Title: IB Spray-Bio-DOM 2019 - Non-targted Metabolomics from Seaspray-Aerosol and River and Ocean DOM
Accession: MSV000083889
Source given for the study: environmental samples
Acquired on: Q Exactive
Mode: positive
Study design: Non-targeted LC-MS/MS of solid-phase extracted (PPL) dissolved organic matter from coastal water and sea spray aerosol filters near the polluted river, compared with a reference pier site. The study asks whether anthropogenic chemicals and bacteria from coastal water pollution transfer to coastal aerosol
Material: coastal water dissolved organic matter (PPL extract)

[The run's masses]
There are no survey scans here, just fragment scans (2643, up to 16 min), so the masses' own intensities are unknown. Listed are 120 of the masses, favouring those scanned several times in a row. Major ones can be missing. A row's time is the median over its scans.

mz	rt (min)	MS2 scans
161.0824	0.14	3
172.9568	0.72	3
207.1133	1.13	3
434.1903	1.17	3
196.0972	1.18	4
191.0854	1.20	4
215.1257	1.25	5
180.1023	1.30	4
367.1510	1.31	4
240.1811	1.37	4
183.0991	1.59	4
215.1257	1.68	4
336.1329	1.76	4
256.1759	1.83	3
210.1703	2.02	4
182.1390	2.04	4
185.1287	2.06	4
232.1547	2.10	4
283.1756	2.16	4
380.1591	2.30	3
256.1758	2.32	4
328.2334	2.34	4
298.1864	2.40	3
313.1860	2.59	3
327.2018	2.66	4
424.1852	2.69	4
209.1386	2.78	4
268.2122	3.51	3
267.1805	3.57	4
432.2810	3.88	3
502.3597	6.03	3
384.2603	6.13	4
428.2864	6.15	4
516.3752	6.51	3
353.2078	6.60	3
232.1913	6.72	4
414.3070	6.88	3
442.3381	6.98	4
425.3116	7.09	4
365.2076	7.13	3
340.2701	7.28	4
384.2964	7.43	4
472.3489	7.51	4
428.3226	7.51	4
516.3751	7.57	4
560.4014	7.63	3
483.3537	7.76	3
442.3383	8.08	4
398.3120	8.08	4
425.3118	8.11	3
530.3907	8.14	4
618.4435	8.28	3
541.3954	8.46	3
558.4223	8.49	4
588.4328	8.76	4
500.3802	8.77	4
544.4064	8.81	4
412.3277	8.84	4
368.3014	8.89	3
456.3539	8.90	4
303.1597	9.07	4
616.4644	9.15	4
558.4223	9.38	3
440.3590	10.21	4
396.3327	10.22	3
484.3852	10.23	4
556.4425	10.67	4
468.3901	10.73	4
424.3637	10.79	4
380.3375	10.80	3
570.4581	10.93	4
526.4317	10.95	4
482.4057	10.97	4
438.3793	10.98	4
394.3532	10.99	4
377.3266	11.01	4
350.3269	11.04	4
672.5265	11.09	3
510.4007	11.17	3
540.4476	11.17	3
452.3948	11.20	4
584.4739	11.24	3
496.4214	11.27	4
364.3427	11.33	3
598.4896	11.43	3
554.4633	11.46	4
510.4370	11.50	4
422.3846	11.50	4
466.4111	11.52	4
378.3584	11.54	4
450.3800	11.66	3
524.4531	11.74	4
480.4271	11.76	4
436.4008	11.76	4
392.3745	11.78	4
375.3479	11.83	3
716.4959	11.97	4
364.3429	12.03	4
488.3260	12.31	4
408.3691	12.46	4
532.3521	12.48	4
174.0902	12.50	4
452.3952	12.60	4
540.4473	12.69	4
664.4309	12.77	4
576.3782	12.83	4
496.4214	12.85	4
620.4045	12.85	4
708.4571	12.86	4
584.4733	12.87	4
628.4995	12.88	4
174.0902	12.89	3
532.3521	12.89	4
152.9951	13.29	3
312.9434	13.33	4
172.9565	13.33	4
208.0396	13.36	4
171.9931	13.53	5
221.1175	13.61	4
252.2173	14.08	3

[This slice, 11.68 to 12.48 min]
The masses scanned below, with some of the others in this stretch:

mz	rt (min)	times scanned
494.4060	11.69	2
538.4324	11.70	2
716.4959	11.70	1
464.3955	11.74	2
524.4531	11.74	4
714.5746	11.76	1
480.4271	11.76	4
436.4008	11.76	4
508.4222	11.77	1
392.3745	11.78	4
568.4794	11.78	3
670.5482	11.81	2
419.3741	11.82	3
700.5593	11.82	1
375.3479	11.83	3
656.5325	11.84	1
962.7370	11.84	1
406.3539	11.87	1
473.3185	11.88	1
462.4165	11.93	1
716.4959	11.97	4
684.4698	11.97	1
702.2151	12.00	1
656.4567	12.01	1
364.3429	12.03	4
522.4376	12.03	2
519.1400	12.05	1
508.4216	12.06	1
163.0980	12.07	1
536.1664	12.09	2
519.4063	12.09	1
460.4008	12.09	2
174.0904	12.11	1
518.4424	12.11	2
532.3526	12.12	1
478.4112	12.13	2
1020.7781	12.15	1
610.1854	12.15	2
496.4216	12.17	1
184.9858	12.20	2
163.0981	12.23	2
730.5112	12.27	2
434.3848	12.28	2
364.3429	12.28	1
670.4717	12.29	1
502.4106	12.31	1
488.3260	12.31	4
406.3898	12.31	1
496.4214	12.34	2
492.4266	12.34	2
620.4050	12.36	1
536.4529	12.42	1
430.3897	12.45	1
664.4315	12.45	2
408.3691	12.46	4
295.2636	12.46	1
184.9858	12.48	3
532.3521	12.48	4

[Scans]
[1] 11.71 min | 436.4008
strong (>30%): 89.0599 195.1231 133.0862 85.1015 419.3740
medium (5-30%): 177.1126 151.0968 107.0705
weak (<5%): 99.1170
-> Likely 2-[2-[2-(2-hexadecoxyethoxy)ethoxy]ethoxy]ethanol, CCCCCCCCCCCCCCCCOCCOCCOCCOCCO or a close isomer (C24H50O5, [M+NH4]+). Class: Organooxygen compounds.
Assigned peaks:
  m/z 85.1015 C6H13+
  m/z 99.1170 C7H15+
  m/z 107.0705 C4H11O3+
  m/z 151.0968 C6H15O4+
  m/z 195.1231 C8H19O5+
  m/z 419.3740 C24H51O5+ (NH3 lost)

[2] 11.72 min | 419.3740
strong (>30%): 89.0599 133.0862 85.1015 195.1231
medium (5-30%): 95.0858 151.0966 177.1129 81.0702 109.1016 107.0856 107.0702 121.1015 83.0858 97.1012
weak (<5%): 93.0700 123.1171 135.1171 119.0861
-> Elutes with scan 1, and together they fit one molecule, C24H50O5, as [M+NH4]+ there and [M+H]+ here. Likely 2-[2-[2-(2-hexadecoxyethoxy)ethoxy]ethoxy]ethanol, CCCCCCCCCCCCCCCCOCCOCCOCCOCCO or a close isomer (C24H50O5, [M+H]+). Class: Organooxygen compounds.
Assigned peaks:
  m/z 81.0702 C6H9+
  m/z 83.0858 C6H11+
  m/z 85.1015 C6H13+
  m/z 93.0700 C7H9+
  m/z 95.0858 C7H11+
  m/z 97.1012 C7H13+
  m/z 107.0702 C4H11O3+
  m/z 107.0856 C8H11+
  m/z 109.1016 C8H13+
  m/z 119.0861 C9H11+
  m/z 121.1015 C9H13+
  m/z 123.1171 C9H15+
  m/z 135.1171 C10H15+
  m/z 151.0966 C6H15O4+
  m/z 195.1231 C8H19O5+

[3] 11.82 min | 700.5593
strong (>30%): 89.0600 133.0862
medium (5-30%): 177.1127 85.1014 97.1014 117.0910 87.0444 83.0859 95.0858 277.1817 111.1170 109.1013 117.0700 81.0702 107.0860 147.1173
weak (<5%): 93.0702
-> Likely formula C36H74O11 ([M+NH4]+, ion C36H78NO11+). Class: Organooxygen compounds. A better scan would help confirm this.
Assigned peaks:
  m/z 81.0702 C6H9+
  m/z 83.0859 C6H11+
  m/z 85.1014 C6H13+
  m/z 87.0444 C4H7O2+
  m/z 89.0600 C4H9O2+
  m/z 93.0702 C7H9+
  m/z 95.0858 C7H11+
  m/z 97.1014 C7H13+
  m/z 107.0860 C8H11+
  m/z 109.1013 C8H13+
  m/z 111.1170 C8H15+
  m/z 117.0700 C9H9+
  m/z 117.0910 C6H13O2+
  m/z 147.1173 C11H15+
  m/z 177.1127 C8H17O4+
Structure candidates for C36H74O11 [M+NH4]+, most likely first:
  0.41 CCCCCCCCCCCCCCCCOCCOCCOCCOCCOCCOCCOCCOCCOCCOCCO
  0.59 not listed

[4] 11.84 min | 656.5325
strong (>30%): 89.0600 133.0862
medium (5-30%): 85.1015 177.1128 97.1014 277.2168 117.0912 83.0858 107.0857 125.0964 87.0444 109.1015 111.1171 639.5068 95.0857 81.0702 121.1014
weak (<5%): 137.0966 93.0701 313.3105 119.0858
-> Tentatively CCCCCCCCCCCCCCCCOCCOCCOCCOCCOCCOCCOCCOCCOCCO or a related isomer (C34H70O10, [M+NH4]+). Class: Organooxygen compounds.
Assigned peaks:
  m/z 81.0702 C6H9+
  m/z 83.0858 C6H11+
  m/z 85.1015 C6H13+
  m/z 87.0444 C4H7O2+
  m/z 93.0701 C7H9+
  m/z 95.0857 C7H11+
  m/z 97.1014 C7H13+
  m/z 107.0857 C8H11+
  m/z 109.1015 C8H13+
  m/z 111.1171 C8H15+
  m/z 117.0912 C6H13O2+
  m/z 119.0858 C9H11+
  m/z 121.1014 C9H13+
  m/z 125.0964 C8H13O+
  m/z 137.0966 C9H13O+
  m/z 277.2168 C18H29O2+
  m/z 313.3105 C20H41O2+
  m/z 639.5068 C34H71O10+ (NH3 lost)

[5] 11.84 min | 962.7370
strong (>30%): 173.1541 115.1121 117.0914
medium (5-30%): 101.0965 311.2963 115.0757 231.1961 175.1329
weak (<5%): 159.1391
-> Ion formula probably C49H104NO16+.
Assigned peaks:
  m/z 101.0965 C6H13O+
  m/z 115.0757 C6H11O2+
  m/z 115.1121 C7H15O+
  m/z 117.0914 C6H13O2+
  m/z 159.1391 C9H19O2+
  m/z 173.1541 C10H21O2+
  m/z 175.1329 C9H19O3+
  m/z 231.1961 C13H27O3+
Structure candidates for C49H100O16 [M+NH4]+, most likely first:
  0.13 CCCCOCC(C)OCC(C)OCC(C)OCC(C)OCC(C)OCC(C)OCC(C)OCC(C)OCC(C)OCC(C)OCC(C)OCC(C)OCC(C)OCC(C)OCC(C)O (in silico)
  0.87 not listed

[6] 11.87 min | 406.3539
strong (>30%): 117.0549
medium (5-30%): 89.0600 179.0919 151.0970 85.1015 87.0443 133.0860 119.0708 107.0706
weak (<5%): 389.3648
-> Tentatively methyl 2-[2-(2-pentadecoxyethoxy)ethoxy]acetate, CCCCCCCCCCCCCCCOCCOCCOCC(=O)OC or a related isomer (C22H44O5, [M+NH4]+).
Assigned peaks:
  m/z 85.1015 C6H13+
  m/z 87.0443 C4H7O2+
  m/z 107.0706 C4H11O3+
  m/z 117.0549 C5H9O3+
  m/z 119.0708 C5H11O3+
  m/z 151.0970 C6H15O4+
  m/z 179.0919 C7H15O5+

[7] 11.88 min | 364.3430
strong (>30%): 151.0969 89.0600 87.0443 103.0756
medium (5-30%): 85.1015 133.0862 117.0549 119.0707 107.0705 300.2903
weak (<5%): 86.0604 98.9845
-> Tentatively 2-[2-(2-tetradecoxyethoxy)ethoxy]ethanol, CCCCCCCCCCCCCCOCCOCCOCCO or a related isomer (C20H42O4, [M+NH4]+). Class: Organooxygen compounds.
Assigned peaks:
  m/z 85.1015 C6H13+
  m/z 87.0443 C4H7O2+
  m/z 103.0756 C5H11O2+
  m/z 107.0705 C4H11O3+
  m/z 117.0549 C5H9O3+
  m/z 119.0707 C5H11O3+
  m/z 151.0969 C6H15O4+
  m/z 300.2903 C18H38NO2+
Structure candidates for C20H42O4 [M+NH4]+, most likely first:
  0.34 2-[2-(2-tetradecoxyethoxy)ethoxy]ethanol, CCCCCCCCCCCCCCOCCOCCOCCO
  0.66 not listed

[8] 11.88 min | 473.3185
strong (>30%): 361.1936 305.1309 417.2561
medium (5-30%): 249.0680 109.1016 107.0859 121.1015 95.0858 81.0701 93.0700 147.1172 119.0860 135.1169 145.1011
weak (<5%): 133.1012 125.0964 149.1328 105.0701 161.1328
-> Ion formula probably C29H46O3P+. Another ion of the same compound would help confirm this.
Assigned peaks:
  m/z 81.0701 C6H9+
  m/z 93.0700 C7H9+
  m/z 95.0858 C7H11+
  m/z 105.0701 C8H9+
  m/z 107.0859 C8H11+
  m/z 109.1016 C8H13+
  m/z 119.0860 C9H11+
  m/z 121.1015 C9H13+
  m/z 135.1169 C10H15+
  m/z 145.1011 C11H13+
  m/z 147.1172 C11H15+
  m/z 149.1328 C11H17+
  m/z 161.1328 C12H17+
  m/z 249.0680 C13H14O3P+
  m/z 305.1309 C17H22O3P+
  m/z 361.1936 C21H30O3P+
  m/z 417.2561 C25H38O3P+ (C4H8 lost)

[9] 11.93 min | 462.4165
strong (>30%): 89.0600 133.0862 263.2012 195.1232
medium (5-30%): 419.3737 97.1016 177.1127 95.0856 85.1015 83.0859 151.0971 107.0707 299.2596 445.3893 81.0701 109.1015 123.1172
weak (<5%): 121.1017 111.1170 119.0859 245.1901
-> Tentatively 2-[2-[2-(2-octadec-9-enoxyethoxy)ethoxy]ethoxy]ethanol, CCCCCCCCC=CCCCCCCCCOCCOCCOCCOCCO or a related isomer (C26H52O5, [M+NH4]+). Class: Organooxygen compounds.
Assigned peaks:
  m/z 81.0701 C6H9+
  m/z 83.0859 C6H11+
  m/z 85.1015 C6H13+
  m/z 95.0856 C7H11+
  m/z 97.1016 C7H13+
  m/z 107.0707 C4H11O3+
  m/z 109.1015 C8H13+
  m/z 111.1170 C8H15+
  m/z 119.0859 C9H11+
  m/z 121.1017 C9H13+
  m/z 123.1172 C9H15+
  m/z 151.0971 C6H15O4+
  m/z 195.1232 C8H19O5+
  m/z 245.1901 C17H25O+
  m/z 419.3737 C24H51O5+ (C2H5N lost)
  m/z 445.3893 C26H53O5+ (NH3 lost)

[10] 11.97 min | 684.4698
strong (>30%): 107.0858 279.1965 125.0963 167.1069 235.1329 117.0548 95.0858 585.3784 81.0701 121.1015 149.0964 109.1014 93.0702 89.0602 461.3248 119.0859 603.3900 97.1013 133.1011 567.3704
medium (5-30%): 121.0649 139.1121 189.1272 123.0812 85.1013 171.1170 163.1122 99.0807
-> Likely formula C37H62O10 ([M+NH4]+, ion C37H66NO10+).
Assigned peaks:
  m/z 81.0701 C6H9+
  m/z 85.1013 C6H13+
  m/z 93.0702 C7H9+
  m/z 95.0858 C7H11+
  m/z 97.1013 C7H13+
  m/z 99.0807 C6H11O+
  m/z 107.0858 C8H11+
  m/z 109.1014 C8H13+
  m/z 117.0548 C5H9O3+
  m/z 119.0859 C9H11+
  m/z 121.0649 C8H9O+
  m/z 121.1015 C9H13+
  m/z 123.0812 C8H11O+
  m/z 125.0963 C8H13O+
  m/z 139.1121 C9H15O+
  m/z 149.0964 C10H13O+
  m/z 163.1122 C11H15O+
  m/z 167.1069 C10H15O2+
  m/z 171.1170 C13H15+
  m/z 189.1272 C13H17O+
  m/z 235.1329 C14H19O3+
  m/z 279.1965 C17H27O3+
  m/z 567.3704 C35H51O6+
  m/z 585.3784 C35H53O7+
  m/z 603.3900 C35H55O8+

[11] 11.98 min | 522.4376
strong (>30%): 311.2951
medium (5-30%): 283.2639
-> Composition C28H60NO7+; not identified further. Some main peaks are unassigned, so the spectrum may be mixed.

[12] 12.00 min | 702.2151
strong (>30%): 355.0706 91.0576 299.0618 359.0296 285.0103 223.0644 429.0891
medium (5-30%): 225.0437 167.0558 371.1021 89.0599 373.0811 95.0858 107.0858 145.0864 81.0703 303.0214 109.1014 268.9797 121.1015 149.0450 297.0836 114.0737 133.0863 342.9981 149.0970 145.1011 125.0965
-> Likely siloxane background ion.

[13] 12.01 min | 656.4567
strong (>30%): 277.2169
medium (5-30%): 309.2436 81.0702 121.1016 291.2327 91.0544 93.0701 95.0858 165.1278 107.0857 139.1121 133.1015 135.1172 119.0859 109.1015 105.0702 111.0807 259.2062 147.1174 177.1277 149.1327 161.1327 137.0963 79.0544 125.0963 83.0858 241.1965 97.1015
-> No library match. Formula candidates: C36H66NO7S+, score 0.15. By mass alone: 165.1278 C11H17O+, 161.1327 C12H17+, 149.1327 C11H17+, 147.1174 C11H15+, 139.1121 C9H15O+, 137.0963 C9H13O+, 135.1172 C10H15+, 125.0963 C8H13O+, 121.1016 C9H13+, 119.0859 C9H11+, 111.0807 C7H11O+, 109.1015 C8H13+, 107.0857 C8H11+, 105.0702 C8H9+, 97.1015 C7H13+, 95.0858 C7H11+, 93.0701 C7H9+, 91.0544 C7H7+, 83.0858 C6H11+, 81.0702 C6H9+, 79.0544 C6H7+.

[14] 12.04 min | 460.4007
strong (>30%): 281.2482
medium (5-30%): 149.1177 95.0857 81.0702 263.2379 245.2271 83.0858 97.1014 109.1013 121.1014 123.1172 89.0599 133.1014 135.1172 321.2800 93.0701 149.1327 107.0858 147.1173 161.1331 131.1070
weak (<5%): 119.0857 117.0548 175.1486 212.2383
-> Ion formula probably C26H54NO5+. Another ion of the same compound would help confirm this. Some main peaks are unassigned, so the spectrum may be mixed.

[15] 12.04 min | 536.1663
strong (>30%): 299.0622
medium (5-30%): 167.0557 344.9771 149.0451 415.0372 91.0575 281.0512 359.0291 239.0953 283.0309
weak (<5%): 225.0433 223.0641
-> Likely siloxane background ion.

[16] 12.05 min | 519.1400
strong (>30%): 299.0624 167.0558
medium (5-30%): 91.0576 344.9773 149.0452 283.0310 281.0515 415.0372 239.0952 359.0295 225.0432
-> Likely siloxane background ion.

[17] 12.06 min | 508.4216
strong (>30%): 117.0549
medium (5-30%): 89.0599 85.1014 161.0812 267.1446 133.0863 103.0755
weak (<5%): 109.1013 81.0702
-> Tentatively CCCCCCCCCCCCCCCCOCCOCCOCCOCCOCC(=O)OC or a related isomer (C27H54O7, [M+NH4]+). Class: Carboxylic acids and derivatives.
Assigned peaks:
  m/z 81.0702 C6H9+
  m/z 85.1014 C6H13+
  m/z 103.0755 C5H11O2+
  m/z 109.1013 C8H13+
  m/z 117.0549 C5H9O3+
  m/z 161.0812 C7H13O4+
  m/z 267.1446 C11H23O7+

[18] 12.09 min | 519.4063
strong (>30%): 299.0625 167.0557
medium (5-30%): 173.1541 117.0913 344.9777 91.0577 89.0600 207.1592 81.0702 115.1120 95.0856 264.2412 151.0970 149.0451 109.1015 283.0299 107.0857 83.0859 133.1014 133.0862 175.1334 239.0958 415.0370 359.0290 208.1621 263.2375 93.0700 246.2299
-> Likely siloxane background ion.

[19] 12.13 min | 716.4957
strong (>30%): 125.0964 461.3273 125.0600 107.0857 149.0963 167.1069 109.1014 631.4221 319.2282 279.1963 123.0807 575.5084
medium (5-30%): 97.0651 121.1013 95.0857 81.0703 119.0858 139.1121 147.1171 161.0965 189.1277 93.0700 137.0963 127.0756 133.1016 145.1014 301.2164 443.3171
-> Tentatively CCC1(C2OC(C3OC(CO)(OC)C(C)CC3C)CC2C)CCC(C2(C)CCC3(CC(O)C(C)C(C(C)C(OC)C(C)C(=O)OC)O3)O2)O1 or a related isomer (C38H66O11, [M+NH4]+).
Assigned peaks:
  m/z 81.0703 C6H9+
  m/z 93.0700 C7H9+
  m/z 95.0857 C7H11+
  m/z 97.0651 C6H9O+
  m/z 107.0857 C8H11+
  m/z 109.1014 C8H13+
  m/z 119.0858 C9H11+
  m/z 121.1013 C9H13+
  m/z 123.0807 C8H11O+
  m/z 125.0600 C7H9O2+
  m/z 125.0964 C8H13O+
  m/z 127.0756 C7H11O2+
  m/z 137.0963 C9H13O+
  m/z 139.1121 C9H15O+
  m/z 145.1014 C11H13+
  m/z 147.1171 C11H15+
  m/z 149.0963 C10H13O+
  m/z 161.0965 C11H13O+
  m/z 167.1069 C10H15O2+
  m/z 189.1277 C13H17O+
  m/z 279.1963 C17H27O3+
  m/z 301.2164 C20H29O2+
  m/z 319.2282 C20H31O3+
  m/z 631.4221 C37H59O8+
Structure candidates for C38H66O11 [M+NH4]+, most likely first:
  0.11 CCC1(C2OC(C3OC(CO)(OC)C(C)CC3C)CC2C)CCC(C2(C)CCC3(CC(O)C(C)C(C(C)C(OC)C(C)C(=O)OC)O3)O2)O1
  0.03 CCOC(=O)C(C)C(OC)C(C)C1OC2(CCC(C)(C3CCC(CC)(C4OC(C5OC(O)(CO)C(C)CC5C)CC4C)O3)O2)CC(O)C1C (in silico)
  0.86 not listed

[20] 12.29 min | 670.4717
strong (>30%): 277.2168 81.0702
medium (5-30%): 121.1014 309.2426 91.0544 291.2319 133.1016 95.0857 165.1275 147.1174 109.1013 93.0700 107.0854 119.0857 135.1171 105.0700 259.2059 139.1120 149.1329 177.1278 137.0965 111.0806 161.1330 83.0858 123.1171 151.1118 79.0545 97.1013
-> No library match. Formula candidates: C37H68NO7S+, score 0.84. Under C37H68NO7S+: fragments: 309.2426 C19H33O3+, 291.2319 C19H31O2+, 277.2168 C18H29O2+, 259.2059 C18H27O+, 177.1278 C12H17O+, 165.1275 C11H17O+, 161.1330 C12H17+, 151.1118 C10H15O+, 149.1329 C11H17+, 147.1174 C11H15+, 139.1120 C9H15O+, 137.0965 C9H13O+, 135.1171 C10H15+, 123.1171 C9H15+, 121.1014 C9H13+, 119.0857 C9H11+, 111.0806 C7H11O+, 109.1013 C8H13+, 107.0854 C8H11+, 105.0700 C8H9+, 97.1013 C7H13+, 95.0857 C7H11+, 93.0700 C7H9+, 91.0544 C7H7+, 83.0858 C6H11+, 81.0702 C6H9+, 79.0545 C6H7+.

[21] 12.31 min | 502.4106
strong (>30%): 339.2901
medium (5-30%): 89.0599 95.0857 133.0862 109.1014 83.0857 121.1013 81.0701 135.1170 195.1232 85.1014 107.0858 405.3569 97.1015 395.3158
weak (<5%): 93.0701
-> Ion formula probably C28H56NO6+.
Assigned peaks:
  m/z 81.0701 C6H9+
  m/z 83.0857 C6H11+
  m/z 85.1014 C6H13+
  m/z 93.0701 C7H9+
  m/z 95.0857 C7H11+
  m/z 97.1015 C7H13+
  m/z 107.0858 C8H11+
  m/z 109.1014 C8H13+
  m/z 121.1013 C9H13+
  m/z 135.1170 C10H15+
  m/z 195.1232 C8H19O5+
  m/z 339.2901 C21H39O3+
  m/z 405.3569 C23H49O5+ (C5H7NO lost)

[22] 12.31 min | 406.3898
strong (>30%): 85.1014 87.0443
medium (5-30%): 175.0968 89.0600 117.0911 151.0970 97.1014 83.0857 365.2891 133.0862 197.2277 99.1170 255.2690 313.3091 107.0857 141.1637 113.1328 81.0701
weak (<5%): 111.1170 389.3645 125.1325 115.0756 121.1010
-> Likely formula C23H48O4 ([M+NH4]+, ion C23H52NO4+).
Assigned peaks:
  m/z 81.0701 C6H9+
  m/z 83.0857 C6H11+
  m/z 85.1014 C6H13+
  m/z 87.0443 C4H7O2+
  m/z 97.1014 C7H13+
  m/z 99.1170 C7H15+
  m/z 107.0857 C8H11+
  m/z 111.1170 C8H15+
  m/z 113.1328 C8H17+
  m/z 115.0756 C6H11O2+
  m/z 117.0911 C6H13O2+
  m/z 121.1010 C9H13+
  m/z 125.1325 C9H17+
  m/z 141.1637 C10H21+
  m/z 151.0970 C6H15O4+
  m/z 389.3645 C23H49O4+ (NH3 lost)
Structure candidates for C23H48O4 [M+NH4]+, most likely first:
  0.22 CCCCCCCCCCCCCCOCC(C)OCC(C)OCC(C)O
  0.03 2-[2-(2-tetradecoxypropoxy)propoxy]propan-1-ol, CCCCCCCCCCCCCCOC(C)COC(C)COC(C)CO
  0.75 not listed

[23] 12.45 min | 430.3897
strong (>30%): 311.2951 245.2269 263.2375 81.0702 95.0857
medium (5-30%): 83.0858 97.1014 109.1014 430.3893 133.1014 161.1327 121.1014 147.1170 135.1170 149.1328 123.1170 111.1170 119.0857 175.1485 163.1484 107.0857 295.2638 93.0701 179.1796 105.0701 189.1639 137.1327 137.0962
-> Composition C25H52NO4+; not identified further. A better scan would help confirm this.
Assigned peaks:
  m/z 81.0702 C6H9+
  m/z 83.0858 C6H11+
  m/z 93.0701 C7H9+
  m/z 95.0857 C7H11+
  m/z 97.1014 C7H13+
  m/z 105.0701 C8H9+
  m/z 107.0857 C8H11+
  m/z 109.1014 C8H13+
  m/z 111.1170 C8H15+
  m/z 119.0857 C9H11+
  m/z 121.1014 C9H13+
  m/z 123.1170 C9H15+
  m/z 135.1170 C10H15+
  m/z 137.0962 C9H13O+
  m/z 137.1327 C10H17+
  m/z 147.1170 C11H15+
  m/z 149.1328 C11H17+
  m/z 161.1327 C12H17+
  m/z 163.1484 C12H19+
  m/z 175.1485 C13H19+
  m/z 179.1796 C13H23+
  m/z 189.1639 C14H21+
  m/z 311.2951 C20H39O2+
  m/z 430.3893 precursor

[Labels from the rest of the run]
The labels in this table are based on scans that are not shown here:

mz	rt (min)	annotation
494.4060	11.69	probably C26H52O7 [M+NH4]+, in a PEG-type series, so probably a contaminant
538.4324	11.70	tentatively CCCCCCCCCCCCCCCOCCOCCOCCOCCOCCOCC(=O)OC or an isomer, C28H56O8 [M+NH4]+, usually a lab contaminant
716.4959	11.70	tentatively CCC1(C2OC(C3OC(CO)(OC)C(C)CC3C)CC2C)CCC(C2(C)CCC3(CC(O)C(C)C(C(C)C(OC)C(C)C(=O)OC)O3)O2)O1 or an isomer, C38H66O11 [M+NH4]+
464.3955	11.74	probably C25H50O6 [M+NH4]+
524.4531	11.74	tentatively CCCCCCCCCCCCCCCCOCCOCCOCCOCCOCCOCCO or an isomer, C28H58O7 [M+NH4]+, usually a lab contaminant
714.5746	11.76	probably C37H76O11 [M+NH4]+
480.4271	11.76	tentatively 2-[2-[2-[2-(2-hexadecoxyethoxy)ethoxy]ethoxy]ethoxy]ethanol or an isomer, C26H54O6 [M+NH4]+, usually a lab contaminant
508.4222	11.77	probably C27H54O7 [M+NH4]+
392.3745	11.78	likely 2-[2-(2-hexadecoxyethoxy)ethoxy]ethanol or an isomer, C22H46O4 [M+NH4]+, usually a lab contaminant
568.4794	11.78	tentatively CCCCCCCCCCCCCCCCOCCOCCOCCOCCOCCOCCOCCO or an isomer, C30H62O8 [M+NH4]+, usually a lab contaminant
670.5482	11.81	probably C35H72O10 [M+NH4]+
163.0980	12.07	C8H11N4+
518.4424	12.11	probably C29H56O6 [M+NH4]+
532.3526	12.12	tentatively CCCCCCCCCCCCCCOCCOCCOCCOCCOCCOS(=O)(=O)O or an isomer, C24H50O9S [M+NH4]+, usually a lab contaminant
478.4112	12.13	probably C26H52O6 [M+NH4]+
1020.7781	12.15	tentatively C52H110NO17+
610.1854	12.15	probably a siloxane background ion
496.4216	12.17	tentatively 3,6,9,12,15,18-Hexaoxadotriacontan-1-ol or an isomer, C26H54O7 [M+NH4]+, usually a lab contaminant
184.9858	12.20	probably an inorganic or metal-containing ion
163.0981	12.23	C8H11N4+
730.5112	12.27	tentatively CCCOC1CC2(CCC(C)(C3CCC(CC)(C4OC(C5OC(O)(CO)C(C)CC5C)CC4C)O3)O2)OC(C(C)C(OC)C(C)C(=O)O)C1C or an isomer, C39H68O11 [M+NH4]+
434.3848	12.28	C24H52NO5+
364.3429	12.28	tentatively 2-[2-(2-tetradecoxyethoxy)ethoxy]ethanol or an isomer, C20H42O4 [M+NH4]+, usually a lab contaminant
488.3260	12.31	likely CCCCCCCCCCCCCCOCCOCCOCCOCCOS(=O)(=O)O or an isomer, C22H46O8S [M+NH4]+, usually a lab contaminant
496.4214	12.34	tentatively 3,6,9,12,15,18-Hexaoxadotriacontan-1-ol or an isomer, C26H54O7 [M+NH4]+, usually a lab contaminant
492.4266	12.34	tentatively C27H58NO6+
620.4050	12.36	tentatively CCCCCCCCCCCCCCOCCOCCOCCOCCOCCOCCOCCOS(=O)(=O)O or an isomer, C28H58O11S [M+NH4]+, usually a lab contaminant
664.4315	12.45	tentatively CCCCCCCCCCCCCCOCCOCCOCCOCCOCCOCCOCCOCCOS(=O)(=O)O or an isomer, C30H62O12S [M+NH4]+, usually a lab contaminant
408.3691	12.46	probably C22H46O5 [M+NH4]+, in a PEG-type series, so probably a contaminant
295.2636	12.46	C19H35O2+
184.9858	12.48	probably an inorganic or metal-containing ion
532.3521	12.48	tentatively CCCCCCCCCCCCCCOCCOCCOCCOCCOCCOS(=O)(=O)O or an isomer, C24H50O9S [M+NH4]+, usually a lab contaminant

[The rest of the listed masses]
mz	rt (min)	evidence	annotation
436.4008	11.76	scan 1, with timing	probably [M+NH4]+ of the molecule that gives 419.3741 (C24H50O5), usually a lab contaminant
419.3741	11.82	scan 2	likely 2-[2-[2-(2-hexadecoxyethoxy)ethoxy]ethoxy]ethanol or an isomer, C24H50O5 [M+H]+, usually a lab contaminant
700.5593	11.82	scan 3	probably C36H74O11 [M+NH4]+, in a PEG-type series, so probably a contaminant
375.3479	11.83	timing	probably [M+H]+ of the molecule that gives 392.3745 (likely 2-[2-(2-hexadecoxyethoxy)ethoxy]ethanol or an isomer), usually a lab contaminant
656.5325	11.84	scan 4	tentatively CCCCCCCCCCCCCCCCOCCOCCOCCOCCOCCOCCOCCOCCOCCO or an isomer, C34H70O10 [M+NH4]+, usually a lab contaminant
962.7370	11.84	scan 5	tentatively C49H104NO16+
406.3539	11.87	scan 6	tentatively methyl 2-[2-(2-pentadecoxyethoxy)ethoxy]acetate or an isomer, C22H44O5 [M+NH4]+, usually a lab contaminant
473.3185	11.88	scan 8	tentatively C29H46O3P+
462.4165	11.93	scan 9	tentatively 2-[2-[2-(2-octadec-9-enoxyethoxy)ethoxy]ethoxy]ethanol or an isomer, C26H52O5 [M+NH4]+, usually a lab contaminant
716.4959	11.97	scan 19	tentatively CCC1(C2OC(C3OC(CO)(OC)C(C)CC3C)CC2C)CCC(C2(C)CCC3(CC(O)C(C)C(C(C)C(OC)C(C)C(=O)OC)O3)O2)O1 or an isomer, C38H66O11 [M+NH4]+
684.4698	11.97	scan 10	probably C37H62O10 [M+NH4]+
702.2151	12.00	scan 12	probably a siloxane background ion
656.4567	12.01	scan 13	not assigned
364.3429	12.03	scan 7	tentatively 2-[2-(2-tetradecoxyethoxy)ethoxy]ethanol or an isomer, C20H42O4 [M+NH4]+, usually a lab contaminant
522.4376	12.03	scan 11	probably C28H60NO7+ (the spectrum may be mixed)
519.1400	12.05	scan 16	probably a siloxane background ion
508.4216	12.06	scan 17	tentatively CCCCCCCCCCCCCCCCOCCOCCOCCOCCOCC(=O)OC or an isomer, C27H54O7 [M+NH4]+, usually a lab contaminant
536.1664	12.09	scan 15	probably a siloxane background ion
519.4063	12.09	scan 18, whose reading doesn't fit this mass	not assigned
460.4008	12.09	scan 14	tentatively C26H54NO5+ (the spectrum may be mixed)
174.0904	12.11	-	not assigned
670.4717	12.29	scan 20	not assigned
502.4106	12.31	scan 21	tentatively C28H56NO6+
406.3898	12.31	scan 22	probably C23H48O4 [M+NH4]+
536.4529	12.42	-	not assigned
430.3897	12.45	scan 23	probably C25H52NO4+

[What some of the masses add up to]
- At 11.78 min, 2 masses probably come from one molecule, likely 2-[2-(2-hexadecoxyethoxy)ethoxy]ethanol or an isomer (C22H46O4), usually a lab contaminant: 392.3745 [M+NH4]+ and 375.3479 [M+H]+.
- At 11.82 min, 2 masses probably come from one molecule, likely 2-[2-[2-(2-hexadecoxyethoxy)ethoxy]ethoxy]ethanol or an isomer (C24H50O5), usually a lab contaminant: 419.3741 [M+H]+ and 436.4008 [M+NH4]+.